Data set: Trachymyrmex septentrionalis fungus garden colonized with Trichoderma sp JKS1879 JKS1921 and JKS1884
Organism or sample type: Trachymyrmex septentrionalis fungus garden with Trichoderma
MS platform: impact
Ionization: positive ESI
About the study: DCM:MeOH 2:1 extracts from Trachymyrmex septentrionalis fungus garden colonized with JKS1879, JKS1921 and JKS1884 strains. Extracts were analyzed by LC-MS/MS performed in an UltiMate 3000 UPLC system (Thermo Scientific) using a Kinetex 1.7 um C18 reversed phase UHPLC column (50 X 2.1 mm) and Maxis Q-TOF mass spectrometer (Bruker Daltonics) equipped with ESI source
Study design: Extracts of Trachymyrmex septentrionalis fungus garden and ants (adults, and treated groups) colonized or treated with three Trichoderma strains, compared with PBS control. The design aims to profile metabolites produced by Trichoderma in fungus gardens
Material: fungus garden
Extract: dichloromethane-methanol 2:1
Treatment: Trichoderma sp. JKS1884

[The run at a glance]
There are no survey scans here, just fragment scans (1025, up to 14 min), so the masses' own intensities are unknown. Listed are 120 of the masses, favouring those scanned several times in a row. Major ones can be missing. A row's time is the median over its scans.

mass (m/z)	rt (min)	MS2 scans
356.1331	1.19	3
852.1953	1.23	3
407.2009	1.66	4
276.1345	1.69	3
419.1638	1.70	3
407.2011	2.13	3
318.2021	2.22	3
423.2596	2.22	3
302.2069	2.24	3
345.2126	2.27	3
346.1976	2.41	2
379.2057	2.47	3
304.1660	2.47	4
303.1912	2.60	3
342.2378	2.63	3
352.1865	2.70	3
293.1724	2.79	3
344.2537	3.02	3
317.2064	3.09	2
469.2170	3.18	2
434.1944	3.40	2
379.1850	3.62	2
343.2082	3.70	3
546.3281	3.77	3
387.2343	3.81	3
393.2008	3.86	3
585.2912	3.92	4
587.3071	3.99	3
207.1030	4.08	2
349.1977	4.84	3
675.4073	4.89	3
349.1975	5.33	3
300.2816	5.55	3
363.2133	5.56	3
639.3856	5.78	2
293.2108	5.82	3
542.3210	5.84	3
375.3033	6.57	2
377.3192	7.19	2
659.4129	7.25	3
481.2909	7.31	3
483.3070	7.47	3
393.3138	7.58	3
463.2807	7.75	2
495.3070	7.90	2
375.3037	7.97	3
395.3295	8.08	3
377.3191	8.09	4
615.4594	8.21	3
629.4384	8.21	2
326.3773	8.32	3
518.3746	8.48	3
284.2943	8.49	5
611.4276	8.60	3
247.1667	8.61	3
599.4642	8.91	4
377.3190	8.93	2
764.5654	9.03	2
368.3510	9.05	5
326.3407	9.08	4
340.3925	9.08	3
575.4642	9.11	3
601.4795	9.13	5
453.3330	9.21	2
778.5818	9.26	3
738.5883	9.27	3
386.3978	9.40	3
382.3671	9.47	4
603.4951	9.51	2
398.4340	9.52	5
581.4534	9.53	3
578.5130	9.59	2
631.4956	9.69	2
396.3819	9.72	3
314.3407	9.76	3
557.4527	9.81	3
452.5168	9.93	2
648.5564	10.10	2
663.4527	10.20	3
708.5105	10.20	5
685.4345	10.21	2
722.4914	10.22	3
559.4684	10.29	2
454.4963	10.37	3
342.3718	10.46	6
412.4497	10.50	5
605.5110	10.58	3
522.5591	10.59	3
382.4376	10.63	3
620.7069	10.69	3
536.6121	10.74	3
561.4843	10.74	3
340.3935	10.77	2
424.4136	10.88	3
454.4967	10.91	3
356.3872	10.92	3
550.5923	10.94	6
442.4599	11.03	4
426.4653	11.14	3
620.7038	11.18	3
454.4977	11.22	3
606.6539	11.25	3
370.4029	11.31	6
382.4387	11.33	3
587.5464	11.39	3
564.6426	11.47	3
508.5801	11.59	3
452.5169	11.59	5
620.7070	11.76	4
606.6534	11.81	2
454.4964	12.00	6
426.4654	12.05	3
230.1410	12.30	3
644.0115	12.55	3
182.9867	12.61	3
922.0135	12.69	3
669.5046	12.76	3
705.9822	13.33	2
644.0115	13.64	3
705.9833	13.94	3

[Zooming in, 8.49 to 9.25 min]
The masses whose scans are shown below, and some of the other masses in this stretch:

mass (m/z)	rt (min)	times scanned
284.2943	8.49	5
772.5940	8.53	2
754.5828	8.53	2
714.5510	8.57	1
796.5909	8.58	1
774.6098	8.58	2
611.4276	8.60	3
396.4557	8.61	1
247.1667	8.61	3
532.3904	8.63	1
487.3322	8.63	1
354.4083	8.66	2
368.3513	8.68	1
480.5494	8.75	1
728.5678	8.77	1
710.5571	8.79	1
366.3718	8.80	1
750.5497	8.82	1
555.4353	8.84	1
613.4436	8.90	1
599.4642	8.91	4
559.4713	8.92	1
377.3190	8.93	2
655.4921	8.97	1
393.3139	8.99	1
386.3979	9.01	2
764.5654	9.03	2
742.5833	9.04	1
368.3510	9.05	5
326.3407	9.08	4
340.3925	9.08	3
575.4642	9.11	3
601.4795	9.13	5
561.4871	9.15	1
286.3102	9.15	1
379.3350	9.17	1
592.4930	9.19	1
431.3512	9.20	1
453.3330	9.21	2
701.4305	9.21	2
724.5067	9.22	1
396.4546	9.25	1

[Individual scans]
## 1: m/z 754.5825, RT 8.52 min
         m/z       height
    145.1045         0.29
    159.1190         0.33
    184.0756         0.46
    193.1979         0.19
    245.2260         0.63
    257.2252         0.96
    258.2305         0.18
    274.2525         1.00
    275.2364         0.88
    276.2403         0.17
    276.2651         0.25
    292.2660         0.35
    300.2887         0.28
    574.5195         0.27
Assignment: Losses from the precursor: C6H12O6 to 574.5195. Fragments with one fitting formula: 159.1190 C12H15+. Formula: undetermined. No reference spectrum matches.

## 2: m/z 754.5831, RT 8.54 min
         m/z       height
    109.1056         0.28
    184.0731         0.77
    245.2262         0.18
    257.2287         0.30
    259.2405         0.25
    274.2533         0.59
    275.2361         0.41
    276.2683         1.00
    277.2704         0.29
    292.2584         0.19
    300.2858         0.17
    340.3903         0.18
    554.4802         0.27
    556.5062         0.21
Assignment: Formula: undetermined. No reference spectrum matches.

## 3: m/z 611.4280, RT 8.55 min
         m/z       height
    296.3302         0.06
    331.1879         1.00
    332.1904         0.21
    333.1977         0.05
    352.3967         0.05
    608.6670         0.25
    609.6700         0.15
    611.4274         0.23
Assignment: Best ion formula, uncertain: C36H60NaO6+. Estimated probability 0.58.
Annotated peaks:
  331.1879 C18H28NaO4+
  611.4274 precursor
Ranked candidates for C36H60O6 [M+Na]+:
  CCCCCC=CCC=CCCCCCCCC(=O)OOC(=O)C1(CCCCCCC=CCC=CCCCCC)OO1: 0.34
  something else: 0.66

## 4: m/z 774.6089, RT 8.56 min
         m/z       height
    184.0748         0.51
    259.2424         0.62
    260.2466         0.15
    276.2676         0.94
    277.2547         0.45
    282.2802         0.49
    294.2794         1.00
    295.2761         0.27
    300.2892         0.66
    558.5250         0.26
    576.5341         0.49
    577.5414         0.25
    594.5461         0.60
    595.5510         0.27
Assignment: Losses from the precursor: C6H12O6 to 594.5461. Formula: undetermined. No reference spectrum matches.

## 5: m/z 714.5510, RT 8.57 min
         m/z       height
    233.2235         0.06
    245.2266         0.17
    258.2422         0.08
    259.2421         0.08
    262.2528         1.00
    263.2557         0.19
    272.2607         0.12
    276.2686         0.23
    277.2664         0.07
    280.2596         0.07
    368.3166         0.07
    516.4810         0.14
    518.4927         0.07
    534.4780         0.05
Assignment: Likely formula C40H75NO9 ([M+H]+, ion C40H76NO9+). Estimated probability 0.91.
Annotated peaks:
  245.2266 C18H29+
  258.2422 C15H32NO2+
  259.2421 C19H31+
  262.2528 C18H32N+
  272.2607 C16H34NO2+
  276.2686 C19H34N+
  368.3166 C22H42NO3+
  516.4810 C34H62NO2+
  518.4927 C34H64NO2+
  534.4780 C30H64NO6+

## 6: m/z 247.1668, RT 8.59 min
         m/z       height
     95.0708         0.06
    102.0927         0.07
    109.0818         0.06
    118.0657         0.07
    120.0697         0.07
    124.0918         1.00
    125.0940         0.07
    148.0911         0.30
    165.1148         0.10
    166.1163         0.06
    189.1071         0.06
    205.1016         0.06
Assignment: Best ion formula, uncertain: C12H19N6+. This scan alone may not settle the call. Some main peaks are unassigned, so the spectrum may be mixed.

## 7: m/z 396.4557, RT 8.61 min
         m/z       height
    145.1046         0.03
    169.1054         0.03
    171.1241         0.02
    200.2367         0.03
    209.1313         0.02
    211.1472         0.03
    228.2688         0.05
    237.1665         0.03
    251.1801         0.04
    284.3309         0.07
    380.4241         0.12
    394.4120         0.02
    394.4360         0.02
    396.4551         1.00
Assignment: Best ion formula, uncertain: C27H58N+. This scan alone may not settle the call.

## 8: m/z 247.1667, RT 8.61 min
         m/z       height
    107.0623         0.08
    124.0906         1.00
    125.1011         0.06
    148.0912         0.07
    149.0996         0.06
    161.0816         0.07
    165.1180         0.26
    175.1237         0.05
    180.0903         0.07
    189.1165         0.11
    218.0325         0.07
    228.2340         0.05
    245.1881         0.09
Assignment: Best ion formula, uncertain: C12H19N6+. This scan alone may not settle the call. Some main peaks are unassigned, so the spectrum may be mixed.

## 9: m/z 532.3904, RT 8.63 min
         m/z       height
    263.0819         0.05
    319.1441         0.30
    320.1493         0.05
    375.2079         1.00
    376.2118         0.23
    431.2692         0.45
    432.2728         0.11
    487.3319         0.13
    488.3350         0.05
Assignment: Best ion formula, uncertain: C32H55NO3P+. This scan alone may not settle the call.

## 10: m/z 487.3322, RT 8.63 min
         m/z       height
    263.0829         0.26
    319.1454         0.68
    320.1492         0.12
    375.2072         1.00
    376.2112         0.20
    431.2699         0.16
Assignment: Best ion formula, uncertain: C30H48O3P+. This scan alone may not settle the call.

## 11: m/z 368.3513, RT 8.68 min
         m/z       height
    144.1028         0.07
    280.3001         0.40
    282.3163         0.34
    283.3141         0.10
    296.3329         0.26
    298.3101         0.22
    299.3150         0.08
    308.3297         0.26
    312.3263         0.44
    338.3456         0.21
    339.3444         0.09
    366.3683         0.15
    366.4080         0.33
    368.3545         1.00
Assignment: Best ion formula, uncertain: C23H46NO2+. This scan alone may not settle the call. Estimated probability 0.81.
Annotated peaks:
  144.1028 C7H14NO2+
  280.3001 C19H38N+ (loss of C4H8O2)
  282.3163 C19H40N+ (loss of C4H6O2)
  296.3329 C20H42N+ (loss of C3H4O2)
  298.3101 C19H40NO+ (loss of C4H6O)
  312.3263 C20H42NO+ (loss of C3H4O)
  338.3456 C22H44NO+ (loss of CH2O)
  368.3545 precursor

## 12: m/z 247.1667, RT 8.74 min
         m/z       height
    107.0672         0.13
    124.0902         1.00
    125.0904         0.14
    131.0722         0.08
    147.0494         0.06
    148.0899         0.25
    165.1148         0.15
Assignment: Best ion formula, uncertain: C12H19N6+. The call may need more than this one scan. Some main peaks are unassigned, so the spectrum may be mixed.

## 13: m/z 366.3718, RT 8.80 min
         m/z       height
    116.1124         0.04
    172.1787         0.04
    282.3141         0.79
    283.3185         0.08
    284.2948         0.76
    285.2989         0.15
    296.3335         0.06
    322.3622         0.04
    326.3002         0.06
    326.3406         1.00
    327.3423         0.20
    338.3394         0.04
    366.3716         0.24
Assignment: The ion is C24H48NO+. This scan alone may not settle the call.

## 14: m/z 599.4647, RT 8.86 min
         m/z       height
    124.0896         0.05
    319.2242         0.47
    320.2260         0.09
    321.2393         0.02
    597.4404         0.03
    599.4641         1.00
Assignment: Likely formula C36H64O5 ([M+Na]+, ion C36H64NaO5+). Estimated probability 0.74.
Annotated peaks:
  319.2242 C18H32NaO3+
  321.2393 C18H34NaO3+
  599.4641 precursor

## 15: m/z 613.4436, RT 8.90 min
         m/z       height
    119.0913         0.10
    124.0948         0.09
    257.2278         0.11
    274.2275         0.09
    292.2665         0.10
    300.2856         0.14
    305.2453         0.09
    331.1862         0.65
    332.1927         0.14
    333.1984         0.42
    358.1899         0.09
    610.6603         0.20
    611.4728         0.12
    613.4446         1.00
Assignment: Formula: undetermined. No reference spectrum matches.

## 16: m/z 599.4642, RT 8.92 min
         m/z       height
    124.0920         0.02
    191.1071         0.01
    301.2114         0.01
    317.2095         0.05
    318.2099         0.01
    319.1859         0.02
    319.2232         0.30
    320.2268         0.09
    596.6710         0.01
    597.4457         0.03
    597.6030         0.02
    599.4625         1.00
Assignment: Best ion formula, uncertain: C36H64NaO5+. This scan alone may not settle the call.

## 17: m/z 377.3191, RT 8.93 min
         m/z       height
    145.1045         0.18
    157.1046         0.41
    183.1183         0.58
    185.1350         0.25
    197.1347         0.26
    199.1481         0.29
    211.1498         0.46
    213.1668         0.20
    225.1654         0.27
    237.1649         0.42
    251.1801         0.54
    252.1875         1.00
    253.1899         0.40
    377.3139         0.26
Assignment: Best ion formula, uncertain: C28H41+. Estimated probability 0.73.
Annotated peaks:
  183.1183 C14H15+
  197.1347 C15H17+
  199.1481 C15H19+
  211.1498 C16H19+
  225.1654 C17H21+
  237.1649 C18H21+
  251.1801 C19H23+
  252.1875 C19H24+•
Ranked candidates:
  CC(C)C(C)C=CC(C)C1CC=C2C3=C(CCC21C)C1(C)CCC(O)CC1=CC3 as [M+H-H2O]+: 0.08
  CC(C)C(C)C=CC(C)C1CCC2C3=CC=C4C=CCCC4(C)C3=CCC21C as [M+H]+: 0.07
  something else: 0.85

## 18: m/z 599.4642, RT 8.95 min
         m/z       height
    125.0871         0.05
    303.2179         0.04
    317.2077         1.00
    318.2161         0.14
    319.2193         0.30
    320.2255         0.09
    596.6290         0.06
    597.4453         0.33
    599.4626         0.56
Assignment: Best ion formula, uncertain: C36H64NaO5+. This scan alone may not settle the call.

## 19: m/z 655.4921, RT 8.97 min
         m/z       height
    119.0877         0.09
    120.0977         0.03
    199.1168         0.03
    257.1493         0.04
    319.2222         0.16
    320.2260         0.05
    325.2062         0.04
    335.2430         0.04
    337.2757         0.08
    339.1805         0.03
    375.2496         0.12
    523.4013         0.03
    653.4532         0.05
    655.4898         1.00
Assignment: Best ion formula, uncertain: C39H68NaO6+. This scan alone may not settle the call.

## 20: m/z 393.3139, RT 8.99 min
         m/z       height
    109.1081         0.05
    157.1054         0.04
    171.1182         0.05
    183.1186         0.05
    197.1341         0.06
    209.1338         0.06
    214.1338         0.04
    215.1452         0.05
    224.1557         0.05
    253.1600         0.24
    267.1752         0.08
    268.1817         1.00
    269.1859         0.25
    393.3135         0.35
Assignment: Best ion formula, uncertain: C28H41O+. This scan alone may not settle the call. Estimated probability 0.84.
Annotated peaks:
  171.1182 C13H15+
  183.1186 C14H15+
  197.1341 C15H17+
  209.1338 C16H17+
  215.1452 C15H19O+
  253.1600 C18H21O+
  267.1752 C19H23O+
  268.1817 C19H24O+•
  393.3135 precursor
Ranked candidates:
  Ergosta-4,6,8(14),22-tetraen-3-one, CC(C)C(C)C=CC(C)C1CCC2=C3C=CC4=CC(=O)CCC4(C)C3CCC21C as [M+H]+: 0.18
  Ergosterol peroxide, CC(C)C(C)C=CC(C)C1CCC2C1(C)CCC1C23C=CC2(CC(O)CCC12C)OO3 as [M+H-2H2O]+: 0.15
  something else: 0.67

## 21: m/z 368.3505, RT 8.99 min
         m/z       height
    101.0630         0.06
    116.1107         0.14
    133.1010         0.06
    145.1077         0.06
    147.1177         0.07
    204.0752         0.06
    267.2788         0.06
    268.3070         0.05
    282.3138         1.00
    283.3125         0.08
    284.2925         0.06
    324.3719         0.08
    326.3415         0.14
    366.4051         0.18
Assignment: Best ion formula, uncertain: C23H46NO2+.

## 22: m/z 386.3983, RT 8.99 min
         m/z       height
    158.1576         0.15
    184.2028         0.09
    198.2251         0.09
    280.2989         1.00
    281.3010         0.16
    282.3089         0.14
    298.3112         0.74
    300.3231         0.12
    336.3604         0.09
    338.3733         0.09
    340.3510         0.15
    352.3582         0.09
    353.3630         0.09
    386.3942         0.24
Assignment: Best ion formula, uncertain: C24H52NO2+. Some main peaks are unassigned, so the spectrum may be mixed.

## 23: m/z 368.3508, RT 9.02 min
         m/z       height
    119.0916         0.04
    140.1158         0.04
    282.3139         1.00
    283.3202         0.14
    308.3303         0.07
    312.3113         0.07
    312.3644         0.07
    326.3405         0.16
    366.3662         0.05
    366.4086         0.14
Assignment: The ion is C23H46NO2+.

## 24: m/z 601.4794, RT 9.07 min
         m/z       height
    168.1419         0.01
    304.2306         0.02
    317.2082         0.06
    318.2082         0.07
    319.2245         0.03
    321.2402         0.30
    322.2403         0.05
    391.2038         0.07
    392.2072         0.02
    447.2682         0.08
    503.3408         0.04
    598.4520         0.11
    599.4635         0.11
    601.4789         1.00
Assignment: Best ion formula, uncertain: C36H66NaO5+.

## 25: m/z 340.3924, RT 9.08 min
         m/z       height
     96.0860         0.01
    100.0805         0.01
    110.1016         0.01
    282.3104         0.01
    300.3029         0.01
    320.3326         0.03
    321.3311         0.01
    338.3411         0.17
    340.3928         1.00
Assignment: Best ion formula, uncertain: C23H50N+. This scan alone may not settle the call.

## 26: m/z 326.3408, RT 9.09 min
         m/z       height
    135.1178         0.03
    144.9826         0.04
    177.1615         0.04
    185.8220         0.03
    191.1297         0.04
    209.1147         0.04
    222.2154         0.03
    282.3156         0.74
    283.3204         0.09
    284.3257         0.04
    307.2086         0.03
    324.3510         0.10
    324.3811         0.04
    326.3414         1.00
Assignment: The ion is C21H44NO+. This scan alone may not settle the call. Estimated probability 0.94.
Annotated peaks:
  135.1178 C10H15+
  282.3156 C19H40N+ (loss of C2H4O)
  326.3414 precursor

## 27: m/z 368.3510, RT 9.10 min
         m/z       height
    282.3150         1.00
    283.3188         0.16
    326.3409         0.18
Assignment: The ion is C23H46NO2+. This scan alone may not settle the call. Estimated probability 0.91.
Annotated peaks:
  282.3150 C19H40N+ (loss of C4H6O2)

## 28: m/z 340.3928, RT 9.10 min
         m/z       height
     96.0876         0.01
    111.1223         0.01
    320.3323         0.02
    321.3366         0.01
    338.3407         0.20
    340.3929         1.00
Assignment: Best ion formula, uncertain: C23H50N+. This scan alone may not settle the call.

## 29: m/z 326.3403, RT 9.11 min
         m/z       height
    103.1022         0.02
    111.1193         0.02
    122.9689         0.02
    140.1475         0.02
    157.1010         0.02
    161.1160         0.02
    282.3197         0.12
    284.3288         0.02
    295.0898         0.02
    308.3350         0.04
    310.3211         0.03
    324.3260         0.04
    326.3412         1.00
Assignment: Best ion formula, uncertain: C21H44NO+.

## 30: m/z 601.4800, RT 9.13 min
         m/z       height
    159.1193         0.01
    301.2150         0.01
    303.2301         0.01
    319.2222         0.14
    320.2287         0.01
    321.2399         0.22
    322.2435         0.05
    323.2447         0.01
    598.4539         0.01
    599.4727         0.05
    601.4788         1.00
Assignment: Best ion formula, uncertain: C36H66NaO5+. This scan alone may not settle the call.

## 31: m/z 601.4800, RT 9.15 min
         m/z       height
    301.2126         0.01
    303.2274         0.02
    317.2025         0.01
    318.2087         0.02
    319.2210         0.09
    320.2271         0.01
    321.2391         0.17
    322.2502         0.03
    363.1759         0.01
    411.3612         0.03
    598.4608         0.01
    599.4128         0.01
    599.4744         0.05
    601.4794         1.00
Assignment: Best ion formula, uncertain: C36H66NaO5+. This scan alone may not settle the call.

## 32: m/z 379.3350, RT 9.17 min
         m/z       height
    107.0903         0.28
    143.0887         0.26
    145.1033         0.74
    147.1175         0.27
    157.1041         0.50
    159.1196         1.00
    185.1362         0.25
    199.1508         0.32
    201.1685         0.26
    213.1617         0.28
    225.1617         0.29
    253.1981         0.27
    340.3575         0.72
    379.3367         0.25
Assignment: Fragments with one fitting formula: 147.1175 C11H15+, 145.1033 C11H13+. Formula: undetermined. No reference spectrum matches.

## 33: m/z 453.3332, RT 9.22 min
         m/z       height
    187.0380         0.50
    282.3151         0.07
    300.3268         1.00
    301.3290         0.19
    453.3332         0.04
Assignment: Best ion formula, uncertain: C28H46NaO3+. This ion alone may not settle the call.

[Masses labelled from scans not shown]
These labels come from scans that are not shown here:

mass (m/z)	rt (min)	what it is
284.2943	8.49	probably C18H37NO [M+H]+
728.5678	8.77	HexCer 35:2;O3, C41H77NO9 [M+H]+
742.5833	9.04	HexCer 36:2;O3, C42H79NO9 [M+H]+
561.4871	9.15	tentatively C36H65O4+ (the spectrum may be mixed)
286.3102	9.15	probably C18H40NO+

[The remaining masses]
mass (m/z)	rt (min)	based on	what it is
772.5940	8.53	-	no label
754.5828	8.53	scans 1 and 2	no label
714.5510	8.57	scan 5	probably C40H75NO9 [M+H]+
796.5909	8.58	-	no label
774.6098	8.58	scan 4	no label
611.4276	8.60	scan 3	tentatively C36H60NaO6+
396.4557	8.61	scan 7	tentatively C27H58N+
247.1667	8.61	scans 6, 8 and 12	tentatively C12H19N6+ (the spectrum may be mixed)
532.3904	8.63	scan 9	tentatively C32H55NO3P+
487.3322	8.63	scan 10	tentatively C30H48O3P+
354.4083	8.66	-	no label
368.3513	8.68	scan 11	tentatively C23H46NO2+
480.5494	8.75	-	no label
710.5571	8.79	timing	probably [M+H-H2O]+ of the molecule that gives 728.5678 (HexCer 35:2;O3)
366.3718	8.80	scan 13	probably C24H48NO+
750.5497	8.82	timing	probably [M+Na]+ of the molecule that gives 728.5678 (HexCer 35:2;O3)
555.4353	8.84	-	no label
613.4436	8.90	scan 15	no label
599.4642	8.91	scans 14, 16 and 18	probably C36H64O5 [M+Na]+
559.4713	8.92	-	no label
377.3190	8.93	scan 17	tentatively C28H41+
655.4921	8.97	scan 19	tentatively C39H68NaO6+
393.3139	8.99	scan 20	tentatively C28H41O+
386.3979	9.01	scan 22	tentatively C24H52NO2+ (the spectrum may be mixed)
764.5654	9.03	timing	probably [M+Na]+ of the molecule that gives 742.5833 (HexCer 36:2;O3)
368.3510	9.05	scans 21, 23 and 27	tentatively C23H46NO2+
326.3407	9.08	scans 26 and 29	probably C21H44NO+
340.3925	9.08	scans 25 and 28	tentatively C23H50N+
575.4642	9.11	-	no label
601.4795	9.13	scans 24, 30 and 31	tentatively C36H66NaO5+
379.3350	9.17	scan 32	no label
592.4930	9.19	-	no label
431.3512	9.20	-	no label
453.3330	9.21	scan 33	tentatively C28H46NaO3+
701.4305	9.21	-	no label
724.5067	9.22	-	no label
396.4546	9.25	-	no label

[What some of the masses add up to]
- At 8.77 min, 3 masses probably come from one molecule, HexCer 35:2;O3 (C41H77NO9): 728.5678 [M+H]+, 750.5497 [M+Na]+ and 710.5571 [M+H-H2O]+.
- At 9.04 min, 2 masses probably come from one molecule, HexCer 36:2;O3 (C42H79NO9): 742.5833 [M+H]+ and 764.5654 [M+Na]+.